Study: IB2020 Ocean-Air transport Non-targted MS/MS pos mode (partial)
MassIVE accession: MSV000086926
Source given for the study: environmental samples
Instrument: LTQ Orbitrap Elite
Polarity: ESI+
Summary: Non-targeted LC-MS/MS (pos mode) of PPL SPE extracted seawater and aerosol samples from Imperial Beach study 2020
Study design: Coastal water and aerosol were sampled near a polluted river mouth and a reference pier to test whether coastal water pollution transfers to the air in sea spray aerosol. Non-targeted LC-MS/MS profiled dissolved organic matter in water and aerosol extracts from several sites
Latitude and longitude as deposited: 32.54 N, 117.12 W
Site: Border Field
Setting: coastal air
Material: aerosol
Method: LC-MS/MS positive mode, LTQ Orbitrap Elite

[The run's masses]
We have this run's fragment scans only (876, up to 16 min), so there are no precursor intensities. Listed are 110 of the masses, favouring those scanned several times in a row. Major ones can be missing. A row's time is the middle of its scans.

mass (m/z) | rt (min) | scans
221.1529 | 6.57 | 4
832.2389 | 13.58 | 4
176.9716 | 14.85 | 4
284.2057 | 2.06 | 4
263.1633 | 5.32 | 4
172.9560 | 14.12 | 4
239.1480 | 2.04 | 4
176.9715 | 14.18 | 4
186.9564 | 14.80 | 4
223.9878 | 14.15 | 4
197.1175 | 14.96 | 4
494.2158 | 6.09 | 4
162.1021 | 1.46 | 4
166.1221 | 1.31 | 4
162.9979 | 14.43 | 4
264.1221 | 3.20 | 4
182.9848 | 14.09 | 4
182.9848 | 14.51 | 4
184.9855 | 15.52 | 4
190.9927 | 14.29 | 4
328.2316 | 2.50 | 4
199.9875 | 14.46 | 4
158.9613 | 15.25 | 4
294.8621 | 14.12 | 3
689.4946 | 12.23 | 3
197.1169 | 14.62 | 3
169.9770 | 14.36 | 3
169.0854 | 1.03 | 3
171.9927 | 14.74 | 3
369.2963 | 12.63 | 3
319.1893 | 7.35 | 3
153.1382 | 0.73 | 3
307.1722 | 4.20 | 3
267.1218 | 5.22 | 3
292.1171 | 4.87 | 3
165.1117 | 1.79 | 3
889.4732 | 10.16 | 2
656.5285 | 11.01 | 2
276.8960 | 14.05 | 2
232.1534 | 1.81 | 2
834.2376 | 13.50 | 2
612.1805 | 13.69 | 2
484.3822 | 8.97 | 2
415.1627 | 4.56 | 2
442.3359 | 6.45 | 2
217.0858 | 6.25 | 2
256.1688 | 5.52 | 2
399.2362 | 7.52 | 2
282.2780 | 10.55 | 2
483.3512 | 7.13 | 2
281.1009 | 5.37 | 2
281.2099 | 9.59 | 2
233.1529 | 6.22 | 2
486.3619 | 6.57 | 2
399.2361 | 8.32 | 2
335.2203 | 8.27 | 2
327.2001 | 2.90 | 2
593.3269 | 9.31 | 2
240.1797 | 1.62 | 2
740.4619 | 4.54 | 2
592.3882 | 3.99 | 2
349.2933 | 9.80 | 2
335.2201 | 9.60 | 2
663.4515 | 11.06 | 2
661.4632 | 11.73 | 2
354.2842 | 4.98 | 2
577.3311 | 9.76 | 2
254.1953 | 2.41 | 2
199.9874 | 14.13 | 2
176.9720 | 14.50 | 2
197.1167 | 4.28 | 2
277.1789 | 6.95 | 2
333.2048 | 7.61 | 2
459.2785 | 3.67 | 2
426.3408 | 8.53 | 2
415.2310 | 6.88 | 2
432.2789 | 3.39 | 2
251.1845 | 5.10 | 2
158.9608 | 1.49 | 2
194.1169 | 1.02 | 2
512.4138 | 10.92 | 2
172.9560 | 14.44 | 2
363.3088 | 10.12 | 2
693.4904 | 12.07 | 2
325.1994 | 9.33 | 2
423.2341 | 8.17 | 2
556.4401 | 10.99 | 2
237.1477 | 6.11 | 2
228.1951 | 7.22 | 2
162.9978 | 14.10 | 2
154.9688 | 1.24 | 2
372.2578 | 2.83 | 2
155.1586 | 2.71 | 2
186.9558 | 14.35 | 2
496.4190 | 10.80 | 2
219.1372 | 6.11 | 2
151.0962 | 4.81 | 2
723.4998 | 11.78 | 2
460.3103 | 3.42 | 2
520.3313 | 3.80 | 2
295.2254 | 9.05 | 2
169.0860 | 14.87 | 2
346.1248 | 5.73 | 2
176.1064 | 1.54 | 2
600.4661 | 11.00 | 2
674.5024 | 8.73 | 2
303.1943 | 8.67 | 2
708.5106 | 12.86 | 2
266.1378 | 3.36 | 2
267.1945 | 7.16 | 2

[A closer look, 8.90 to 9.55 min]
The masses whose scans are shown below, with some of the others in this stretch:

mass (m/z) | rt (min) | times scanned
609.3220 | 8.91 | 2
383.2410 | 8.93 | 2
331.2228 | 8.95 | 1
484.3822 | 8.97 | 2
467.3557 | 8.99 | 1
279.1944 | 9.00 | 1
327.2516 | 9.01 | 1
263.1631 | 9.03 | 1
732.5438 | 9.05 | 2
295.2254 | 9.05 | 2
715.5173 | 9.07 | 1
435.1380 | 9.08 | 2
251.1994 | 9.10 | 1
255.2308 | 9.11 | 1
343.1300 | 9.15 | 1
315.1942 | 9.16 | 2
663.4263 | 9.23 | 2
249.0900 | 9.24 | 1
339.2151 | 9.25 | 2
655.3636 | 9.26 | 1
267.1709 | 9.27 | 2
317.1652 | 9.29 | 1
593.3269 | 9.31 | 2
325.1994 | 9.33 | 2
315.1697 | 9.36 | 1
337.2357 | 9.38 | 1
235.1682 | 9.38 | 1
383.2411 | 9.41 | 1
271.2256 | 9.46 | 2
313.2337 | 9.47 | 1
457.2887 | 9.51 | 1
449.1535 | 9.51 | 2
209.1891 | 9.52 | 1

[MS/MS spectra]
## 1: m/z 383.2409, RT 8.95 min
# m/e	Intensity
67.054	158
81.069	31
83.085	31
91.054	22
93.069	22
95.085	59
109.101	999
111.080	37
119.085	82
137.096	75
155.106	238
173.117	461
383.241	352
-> Tentative composition C21H35O6+. This ion alone may not settle the call.
Fragment ions:
383.241: C21H35O6+ (precursor)
173.117: C9H17O3+
155.106: C9H15O2+
137.096: C9H13O+
119.085: C9H11+
109.101: C8H13+
95.085: C7H11+
67.054: C5H7+

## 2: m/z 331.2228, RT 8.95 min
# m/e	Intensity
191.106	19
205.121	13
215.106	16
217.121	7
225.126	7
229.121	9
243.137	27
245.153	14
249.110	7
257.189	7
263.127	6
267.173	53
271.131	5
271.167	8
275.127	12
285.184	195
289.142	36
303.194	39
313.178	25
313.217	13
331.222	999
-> The ion is C19H32NaO3+. This ion alone may not settle the call.

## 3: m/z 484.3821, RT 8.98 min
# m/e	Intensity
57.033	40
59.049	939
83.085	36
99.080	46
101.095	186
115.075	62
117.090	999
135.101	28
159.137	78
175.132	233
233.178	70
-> C24H54NO8+; most likely C24H50O8 as [M+NH4]+. No structure assigned. Likely class: Organooxygen compounds.
Ranked candidates for C24H50O8 [M+NH4]+:
CCCOC(C)COC(C)COC(C)COC(C)COC(C)COC(C)COC(C)CO 0.33
CC(O)COC(C)COC(C)COC(C)COC(C)COC(C)COC(C)COC(C)C (in silico) 0.13
something else 0.54
Fragment ions:
175.132: C9H19O3+
159.137: C9H19O2+
117.090: C6H13O2+
115.075: C6H11O2+
101.095: C6H13O+
99.080: C6H11O+
59.049: C3H7O+
57.033: C3H5O+

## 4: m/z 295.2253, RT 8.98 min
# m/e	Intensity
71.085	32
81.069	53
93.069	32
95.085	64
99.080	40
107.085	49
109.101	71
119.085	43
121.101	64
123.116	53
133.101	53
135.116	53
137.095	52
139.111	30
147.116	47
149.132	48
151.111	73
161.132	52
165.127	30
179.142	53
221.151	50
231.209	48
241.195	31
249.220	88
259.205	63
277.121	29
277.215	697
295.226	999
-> C18H31O3+; most likely C18H30O3 as [M+H]+. No structure assigned.
Fragment ions:
295.226: C18H31O3+ (precursor)
277.215: C18H29O2+ (loss of H2O)
259.205: C18H27O+ (loss of 2 H2O)
249.220: C17H29O+ (loss of CH2O2)
241.195: C18H25+ (loss of 3 H2O)
231.209: C17H27+ (loss of CH2O2 + H2O)
179.142: C12H19O+
165.127: C11H17O+
161.132: C12H17+
151.111: C10H15O+
149.132: C11H17+
147.116: C11H15+
139.111: C9H15O+
137.095: C9H13O+
135.116: C10H15+
133.101: C10H13+
123.116: C9H15+
121.101: C9H13+
119.085: C9H11+
109.101: C8H13+
107.085: C8H11+
99.080: C6H11O+
95.085: C7H11+
93.069: C7H9+
81.069: C6H9+
71.085: C5H11+

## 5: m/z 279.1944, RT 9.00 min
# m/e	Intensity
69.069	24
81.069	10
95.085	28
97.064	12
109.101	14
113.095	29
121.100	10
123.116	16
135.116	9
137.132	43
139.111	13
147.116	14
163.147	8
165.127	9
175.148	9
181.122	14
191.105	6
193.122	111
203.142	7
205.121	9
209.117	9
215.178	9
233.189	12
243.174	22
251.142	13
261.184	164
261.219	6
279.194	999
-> The ion is C17H27O3+.
Fragment ions:
279.194: C17H27O3+ (precursor)
261.184: C17H25O2+ (loss of H2O)
243.174: C17H23O+ (loss of 2 H2O)
233.189: C16H25O+ (loss of CH2O2)
215.178: C16H23+ (loss of CH2O2 + H2O)
209.117: C12H17O3+ (loss of C5H10)
205.121: C13H17O2+ (loss of C4H10O)
203.142: C14H19O+ (loss of C3H8O2)
193.122: C12H17O2+ (loss of C5H10O)
181.122: C11H17O2+ (loss of C6H10O)
175.148: C13H19+
165.127: C11H17O+
163.147: C12H19+
147.116: C11H15+
139.111: C9H15O+
137.132: C10H17+
135.116: C10H15+
123.116: C9H15+
121.100: C9H13+
113.095: C7H13O+
109.101: C8H13+
97.064: C6H9O+
95.085: C7H11+
81.069: C6H9+
69.069: C5H9+

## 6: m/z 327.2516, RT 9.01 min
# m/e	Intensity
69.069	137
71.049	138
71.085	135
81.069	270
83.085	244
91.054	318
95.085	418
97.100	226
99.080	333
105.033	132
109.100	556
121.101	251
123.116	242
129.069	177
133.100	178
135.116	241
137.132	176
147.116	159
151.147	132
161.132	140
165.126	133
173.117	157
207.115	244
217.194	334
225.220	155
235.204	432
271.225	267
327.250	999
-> Tentatively the lipid MG 16:2 (C19H34O4, [M+H]+).
Fragment ions:
327.250: C19H35O4+ (precursor)
271.225: C16H31O3+ (loss of C3H4O)
235.204: C16H27O+ (loss of C3H8O3)
225.220: C15H29O+
217.194: C16H25+
173.117: C9H17O3+
165.126: C11H17O+
161.132: C12H17+
151.147: C11H19+
147.116: C11H15+
137.132: C10H17+
135.116: C10H15+
133.100: C10H13+
129.069: C10H9+
123.116: C9H15+
121.101: C9H13+
109.100: C8H13+
105.033: C7H5O+
99.080: C6H11O+
97.100: C7H13+
95.085: C7H11+
91.054: C7H7+
83.085: C6H11+
81.069: C6H9+
71.085: C5H11+
71.049: C4H7O+
69.069: C5H9+

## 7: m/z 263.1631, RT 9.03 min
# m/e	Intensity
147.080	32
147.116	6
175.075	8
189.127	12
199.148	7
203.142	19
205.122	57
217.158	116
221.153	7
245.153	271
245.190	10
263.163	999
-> The ion is C16H23O3+.
Fragment ions:
263.163: C16H23O3+ (precursor)
245.153: C16H21O2+ (loss of H2O)
217.158: C15H21O+ (loss of CH2O2)
205.122: C13H17O2+ (loss of C3H6O)
203.142: C14H19O+ (loss of C2H4O2)
189.127: C13H17O+ (loss of C3H6O2)
147.080: C10H11O+

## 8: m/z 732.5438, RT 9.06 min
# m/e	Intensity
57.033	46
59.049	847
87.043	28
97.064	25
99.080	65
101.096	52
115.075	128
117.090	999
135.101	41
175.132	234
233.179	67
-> C36H74O13, seen as [M+NH4]+; assigned to PPG (12), CC(O)COC(C)COC(C)COC(C)COC(C)COC(C)COC(C)COC(C)COC(C)COC(C)COC(C)COC(C)CO.
Ranked candidates for C36H74O13 [M+NH4]+:
PPG (12), CC(O)COC(C)COC(C)COC(C)COC(C)COC(C)COC(C)COC(C)COC(C)COC(C)COC(C)COC(C)CO 0.94
something else 0.06
Fragment ions:
175.132: C9H19O3+
135.101: C6H15O3+
117.090: C6H13O2+
115.075: C6H11O2+
101.096: C6H13O+
99.080: C6H11O+
59.049: C3H7O+
57.033: C3H5O+

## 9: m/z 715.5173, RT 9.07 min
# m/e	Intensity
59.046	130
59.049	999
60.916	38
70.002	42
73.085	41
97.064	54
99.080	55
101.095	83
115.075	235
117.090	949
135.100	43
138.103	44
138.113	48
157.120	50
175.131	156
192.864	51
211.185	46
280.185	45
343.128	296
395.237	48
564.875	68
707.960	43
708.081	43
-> Appears at about the same time as scan 8, and the two masses fit one molecule, C36H74O13, as [M+NH4]+ there and [M+H]+ here. Tentatively PPG (12), CC(O)COC(C)COC(C)COC(C)COC(C)COC(C)COC(C)COC(C)COC(C)COC(C)COC(C)COC(C)CO (C36H74O13, [M+H]+). Likely class: Organooxygen compounds.
Ranked candidates for C36H74O13 [M+H]+:
PPG (12), CC(O)COC(C)COC(C)COC(C)COC(C)COC(C)COC(C)COC(C)COC(C)COC(C)COC(C)COC(C)CO 0.66
something else 0.34
Fragment ions:
175.131: C9H19O3+
117.090: C6H13O2+
115.075: C6H11O2+
101.095: C6H13O+
99.080: C6H11O+
97.064: C6H9O+
59.049: C3H7O+

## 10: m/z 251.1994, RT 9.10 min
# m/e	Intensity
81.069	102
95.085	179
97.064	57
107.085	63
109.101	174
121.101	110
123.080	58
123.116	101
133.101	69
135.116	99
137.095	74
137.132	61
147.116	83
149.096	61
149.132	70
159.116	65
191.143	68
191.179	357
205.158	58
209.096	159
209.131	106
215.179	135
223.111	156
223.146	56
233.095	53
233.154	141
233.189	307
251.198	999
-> C16H27O2+; most likely C16H26O2 as [M+H]+. No structure assigned.
Ranked candidates for C16H26O2 [M+H]+:
Sclareolide, CC1(C)CCCC2(C)C1CCC1(C)OC(=O)CC12 0.22
something else 0.78
Fragment ions:
251.198: C16H27O2+ (precursor)
233.189: C16H25O+ (loss of H2O)
215.179: C16H23+ (loss of 2 H2O)
205.158: C14H21O+ (loss of C2H6O)
191.179: C14H23+ (loss of C2H4O2)
149.132: C11H17+
149.096: C10H13O+
147.116: C11H15+
137.132: C10H17+
137.095: C9H13O+
135.116: C10H15+
133.101: C10H13+
123.116: C9H15+
123.080: C8H11O+
121.101: C9H13+
109.101: C8H13+
107.085: C8H11+
97.064: C6H9O+
95.085: C7H11+
81.069: C6H9+

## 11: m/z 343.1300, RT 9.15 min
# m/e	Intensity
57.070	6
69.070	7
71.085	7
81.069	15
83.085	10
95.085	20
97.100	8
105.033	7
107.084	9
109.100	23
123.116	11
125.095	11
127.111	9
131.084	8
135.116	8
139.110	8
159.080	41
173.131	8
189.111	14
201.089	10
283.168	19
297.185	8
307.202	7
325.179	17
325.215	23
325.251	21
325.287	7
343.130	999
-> Fragments with one fitting formula: 135.116 C10H15+, 127.111 C8H15O+, 125.095 C8H13O+, 109.100 C8H13+, 95.085 C7H11+, 83.085 C6H11+, 81.069 C6H9+, 71.085 C5H11+, 69.070 C5H9+, 57.070 C4H9+.

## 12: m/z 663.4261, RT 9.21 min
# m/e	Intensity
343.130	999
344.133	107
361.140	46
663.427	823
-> Tentative composition C32H64NaO12+. This ion alone may not settle the call.

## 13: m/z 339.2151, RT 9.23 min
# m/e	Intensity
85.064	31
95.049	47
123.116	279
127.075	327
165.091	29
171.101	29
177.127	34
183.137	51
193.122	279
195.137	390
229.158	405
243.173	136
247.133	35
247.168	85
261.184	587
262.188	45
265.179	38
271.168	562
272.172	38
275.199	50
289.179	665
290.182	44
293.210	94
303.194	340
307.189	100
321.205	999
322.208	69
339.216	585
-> The ion is C19H31O5+.
Fragment ions:
339.216: C19H31O5+ (precursor)
321.205: C19H29O4+ (loss of H2O)
307.189: C18H27O4+ (loss of CH4O)
303.194: C19H27O3+ (loss of 2 H2O)
293.210: C18H29O3+ (loss of CH2O2)
289.179: C18H25O3+
275.199: C18H27O2+ (loss of CH2O2 + H2O)
271.168: C18H23O2+
261.184: C17H25O2+ (loss of C2H6O3)
247.168: C16H23O2+ (loss of C3H8O3)
243.173: C17H23O+
229.158: C16H21O+
195.137: C12H19O2+
193.122: C12H17O2+
183.137: C11H19O2+
127.075: C7H11O2+
123.116: C9H15+
95.049: C6H7O+

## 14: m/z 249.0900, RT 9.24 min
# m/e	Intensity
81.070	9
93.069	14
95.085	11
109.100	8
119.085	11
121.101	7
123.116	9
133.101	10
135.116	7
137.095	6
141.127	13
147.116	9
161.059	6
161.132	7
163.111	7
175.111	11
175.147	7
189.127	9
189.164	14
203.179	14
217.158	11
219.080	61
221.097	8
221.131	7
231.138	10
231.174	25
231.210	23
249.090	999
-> Mass differences fit CH2O to 219.080. Fragments with one fitting formula: 141.127 C9H17O+, 137.095 C9H13O+, 123.116 C9H15+, 121.101 C9H13+, 109.100 C8H13+, 95.085 C7H11+, 93.069 C7H9+, 81.070 C6H9+.

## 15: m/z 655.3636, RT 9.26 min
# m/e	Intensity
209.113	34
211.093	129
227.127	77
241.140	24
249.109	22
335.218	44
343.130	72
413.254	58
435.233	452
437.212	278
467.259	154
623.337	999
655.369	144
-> C32H56NaO12+; most likely C32H56O12 as [M+Na]+. No structure assigned.
Fragment ions:
655.369: C32H56NaO12+ (precursor)
623.337: C31H52NaO11+ (loss of CH4O)
467.259: C23H40NaO8+
437.212: C21H34NaO8+
435.233: C22H36NaO7+
335.218: C18H32NaO4+
227.127: C12H19O4+
211.093: C9H16NaO4+

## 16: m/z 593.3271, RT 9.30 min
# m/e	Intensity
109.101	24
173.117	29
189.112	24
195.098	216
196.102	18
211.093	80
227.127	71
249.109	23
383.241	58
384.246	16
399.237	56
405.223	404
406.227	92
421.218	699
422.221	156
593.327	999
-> Tentative composition C30H50NaO10+.
Fragment ions:
593.327: C30H50NaO10+ (precursor)
421.218: C21H34NaO7+
405.223: C21H34NaO6+
399.237: C21H35O7+
383.241: C21H35O6+
227.127: C12H19O4+
211.093: C9H16NaO4+
195.098: C9H16NaO3+
173.117: C9H17O3+

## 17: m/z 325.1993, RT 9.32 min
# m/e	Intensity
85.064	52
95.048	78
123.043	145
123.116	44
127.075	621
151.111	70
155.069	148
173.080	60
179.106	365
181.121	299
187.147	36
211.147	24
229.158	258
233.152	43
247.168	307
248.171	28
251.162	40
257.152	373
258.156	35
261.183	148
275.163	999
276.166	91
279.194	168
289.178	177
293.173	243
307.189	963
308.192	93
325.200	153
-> The ion is C18H29O5+.
Fragment ions:
325.200: C18H29O5+ (precursor)
307.189: C18H27O4+ (loss of H2O)
293.173: C17H25O4+ (loss of CH4O)
289.178: C18H25O3+ (loss of 2 H2O)
279.194: C17H27O3+ (loss of CH2O2)
275.163: C17H23O3+
261.183: C17H25O2+ (loss of CH2O2 + H2O)
257.152: C17H21O2+
247.168: C16H23O2+ (loss of C2H6O3)
233.152: C15H21O2+ (loss of C3H8O3)
229.158: C16H21O+
181.121: C11H17O2+
179.106: C11H15O2+
173.080: C8H13O4+
155.069: C8H11O3+
151.111: C10H15O+
127.075: C7H11O2+
123.116: C9H15+
123.043: C7H7O2+
95.048: C6H7O+
85.064: C5H9O+

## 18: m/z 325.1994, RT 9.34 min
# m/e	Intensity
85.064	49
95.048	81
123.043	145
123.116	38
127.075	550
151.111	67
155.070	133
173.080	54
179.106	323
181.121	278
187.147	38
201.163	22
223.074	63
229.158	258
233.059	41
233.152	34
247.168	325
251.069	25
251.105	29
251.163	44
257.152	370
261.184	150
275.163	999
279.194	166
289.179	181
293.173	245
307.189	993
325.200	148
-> The ion is C18H29O5+.
Fragment ions:
325.200: C18H29O5+ (precursor)
307.189: C18H27O4+ (loss of H2O)
293.173: C17H25O4+ (loss of CH4O)
289.179: C18H25O3+ (loss of 2 H2O)
279.194: C17H27O3+ (loss of CH2O2)
275.163: C17H23O3+
261.184: C17H25O2+ (loss of CH2O2 + H2O)
257.152: C17H21O2+
251.163: C15H23O3+ (loss of C3H6O2)
247.168: C16H23O2+ (loss of C2H6O3)
229.158: C16H21O+
181.121: C11H17O2+
179.106: C11H15O2+
173.080: C8H13O4+
155.070: C8H11O3+
151.111: C10H15O+
127.075: C7H11O2+
123.043: C7H7O2+
95.048: C6H7O+
85.064: C5H9O+

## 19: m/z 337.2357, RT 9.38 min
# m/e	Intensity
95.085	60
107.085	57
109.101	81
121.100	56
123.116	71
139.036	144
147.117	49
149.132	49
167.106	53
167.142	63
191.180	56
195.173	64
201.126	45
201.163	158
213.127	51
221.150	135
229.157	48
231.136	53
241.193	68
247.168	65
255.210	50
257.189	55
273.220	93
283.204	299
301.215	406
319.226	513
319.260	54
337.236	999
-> The ion is C20H33O4+.
Fragment ions:
337.236: C20H33O4+ (precursor)
319.226: C20H31O3+ (loss of H2O)
301.215: C20H29O2+ (loss of 2 H2O)
283.204: C20H27O+ (loss of 3 H2O)
273.220: C19H29O+ (loss of CH2O2 + H2O)
257.189: C18H25O+
255.210: C19H27+
247.168: C16H23O2+ (loss of C4H10O2)
241.193: C18H25+
201.163: C15H21+
195.173: C13H23O+
167.142: C11H19O+
167.106: C10H15O2+
149.132: C11H17+
147.117: C11H15+
123.116: C9H15+
121.100: C9H13+
109.101: C8H13+
107.085: C8H11+
95.085: C7H11+

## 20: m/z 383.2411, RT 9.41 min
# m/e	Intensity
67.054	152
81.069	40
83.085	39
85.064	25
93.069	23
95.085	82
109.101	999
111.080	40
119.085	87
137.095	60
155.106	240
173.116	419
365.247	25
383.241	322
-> Tentative formulas, best first: C21H35O6+, score 0.84. Under C21H35O6+: fragments: 173.116 C9H17O3+, 155.106 C9H15O2+, 137.095 C9H13O+, 119.085 C9H11+, 111.080 C7H11O+, 109.101 C8H13+, 95.085 C7H11+, 67.054 C5H7+.

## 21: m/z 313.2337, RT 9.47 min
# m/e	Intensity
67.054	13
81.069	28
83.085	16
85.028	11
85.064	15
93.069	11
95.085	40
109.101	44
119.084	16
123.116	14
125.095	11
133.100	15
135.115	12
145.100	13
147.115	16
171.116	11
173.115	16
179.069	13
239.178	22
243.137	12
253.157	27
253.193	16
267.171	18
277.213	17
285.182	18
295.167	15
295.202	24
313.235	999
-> C16H34NaO4+; most likely C16H34O4 as [M+Na]+. No structure assigned. This ion alone may not settle the call.
Fragment ions:
313.235: C16H34NaO4+ (precursor)
147.115: C11H15+
133.100: C10H13+
125.095: C8H13O+
123.116: C9H15+
119.084: C9H11+
109.101: C8H13+
95.085: C7H11+
93.069: C7H9+
85.064: C5H9O+
85.028: C4H5O2+
83.085: C6H11+
81.069: C6H9+
67.054: C5H7+

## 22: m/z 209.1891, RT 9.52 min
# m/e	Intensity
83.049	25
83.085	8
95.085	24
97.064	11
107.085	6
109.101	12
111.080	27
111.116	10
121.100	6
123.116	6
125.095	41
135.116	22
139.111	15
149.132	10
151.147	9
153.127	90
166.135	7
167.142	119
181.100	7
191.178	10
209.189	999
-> The ion is C14H25O+.
Fragment ions:
209.189: C14H25O+ (precursor)
191.178: C14H23+ (loss of H2O)
167.142: C11H19O+ (loss of C3H6)
153.127: C10H17O+ (loss of C4H8)
151.147: C11H19+ (loss of C3H6O)
149.132: C11H17+ (loss of C3H8O)
139.111: C9H15O+ (loss of C5H10)
135.116: C10H15+ (loss of C4H10O)
125.095: C8H13O+ (loss of C6H12)
123.116: C9H15+ (loss of C5H10O)
121.100: C9H13+ (loss of C5H12O)
111.116: C8H15+ (loss of C6H10O)
111.080: C7H11O+ (loss of C7H14)
109.101: C8H13+
107.085: C8H11+
97.064: C6H9O+
95.085: C7H11+
83.085: C6H11+
83.049: C5H7O+

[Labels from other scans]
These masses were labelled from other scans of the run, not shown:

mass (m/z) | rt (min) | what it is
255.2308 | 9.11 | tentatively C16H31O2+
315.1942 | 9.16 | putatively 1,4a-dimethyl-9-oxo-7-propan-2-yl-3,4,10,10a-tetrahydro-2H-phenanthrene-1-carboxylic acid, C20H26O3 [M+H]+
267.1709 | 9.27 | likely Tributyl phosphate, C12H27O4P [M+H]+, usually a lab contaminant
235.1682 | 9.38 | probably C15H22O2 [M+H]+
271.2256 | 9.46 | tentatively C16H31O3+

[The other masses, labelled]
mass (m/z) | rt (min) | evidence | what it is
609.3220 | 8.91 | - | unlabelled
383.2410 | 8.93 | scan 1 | tentatively C21H35O6+
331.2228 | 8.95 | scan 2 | probably C19H32NaO3+
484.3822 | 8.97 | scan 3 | probably C24H50O8 [M+NH4]+
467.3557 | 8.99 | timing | probably [M+H]+ of the molecule that gives 484.3822 (C24H50O8)
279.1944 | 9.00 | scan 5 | C17H27O3+
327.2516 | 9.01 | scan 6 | tentatively MG 16:2, C19H34O4 [M+H]+
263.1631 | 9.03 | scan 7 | C16H23O3+
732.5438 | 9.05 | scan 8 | PPG (12), C36H74O13 [M+NH4]+, usually a lab contaminant
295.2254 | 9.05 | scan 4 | probably C18H30O3 [M+H]+
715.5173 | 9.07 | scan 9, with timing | probably [M+H]+ of the molecule that gives 732.5438 (PPG (12)), usually a lab contaminant
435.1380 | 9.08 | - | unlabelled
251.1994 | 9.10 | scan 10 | probably C16H26O2 [M+H]+
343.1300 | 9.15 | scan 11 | unlabelled
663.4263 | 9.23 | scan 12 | tentatively C32H64NaO12+
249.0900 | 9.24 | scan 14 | unlabelled
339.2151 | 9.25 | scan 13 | C19H31O5+
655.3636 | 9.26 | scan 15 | probably C32H56O12 [M+Na]+
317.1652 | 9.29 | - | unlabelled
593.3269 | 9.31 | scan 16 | tentatively C30H50NaO10+
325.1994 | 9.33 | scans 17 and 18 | C18H29O5+
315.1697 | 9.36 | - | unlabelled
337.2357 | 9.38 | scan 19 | C20H33O4+
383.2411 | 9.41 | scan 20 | unlabelled
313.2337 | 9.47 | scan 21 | probably C16H34O4 [M+Na]+
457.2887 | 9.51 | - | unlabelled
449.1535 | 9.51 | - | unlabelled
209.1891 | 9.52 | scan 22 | C14H25O+

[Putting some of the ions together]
- At 8.97 min, 2 masses probably come from one molecule, C24H50O8: 484.3822 [M+NH4]+ and 467.3557 [M+H]+.
- At 9.05 min, 2 masses probably come from one molecule, PPG (12) (C36H74O13), usually a lab contaminant: 732.5438 [M+NH4]+ and 715.5173 [M+H]+.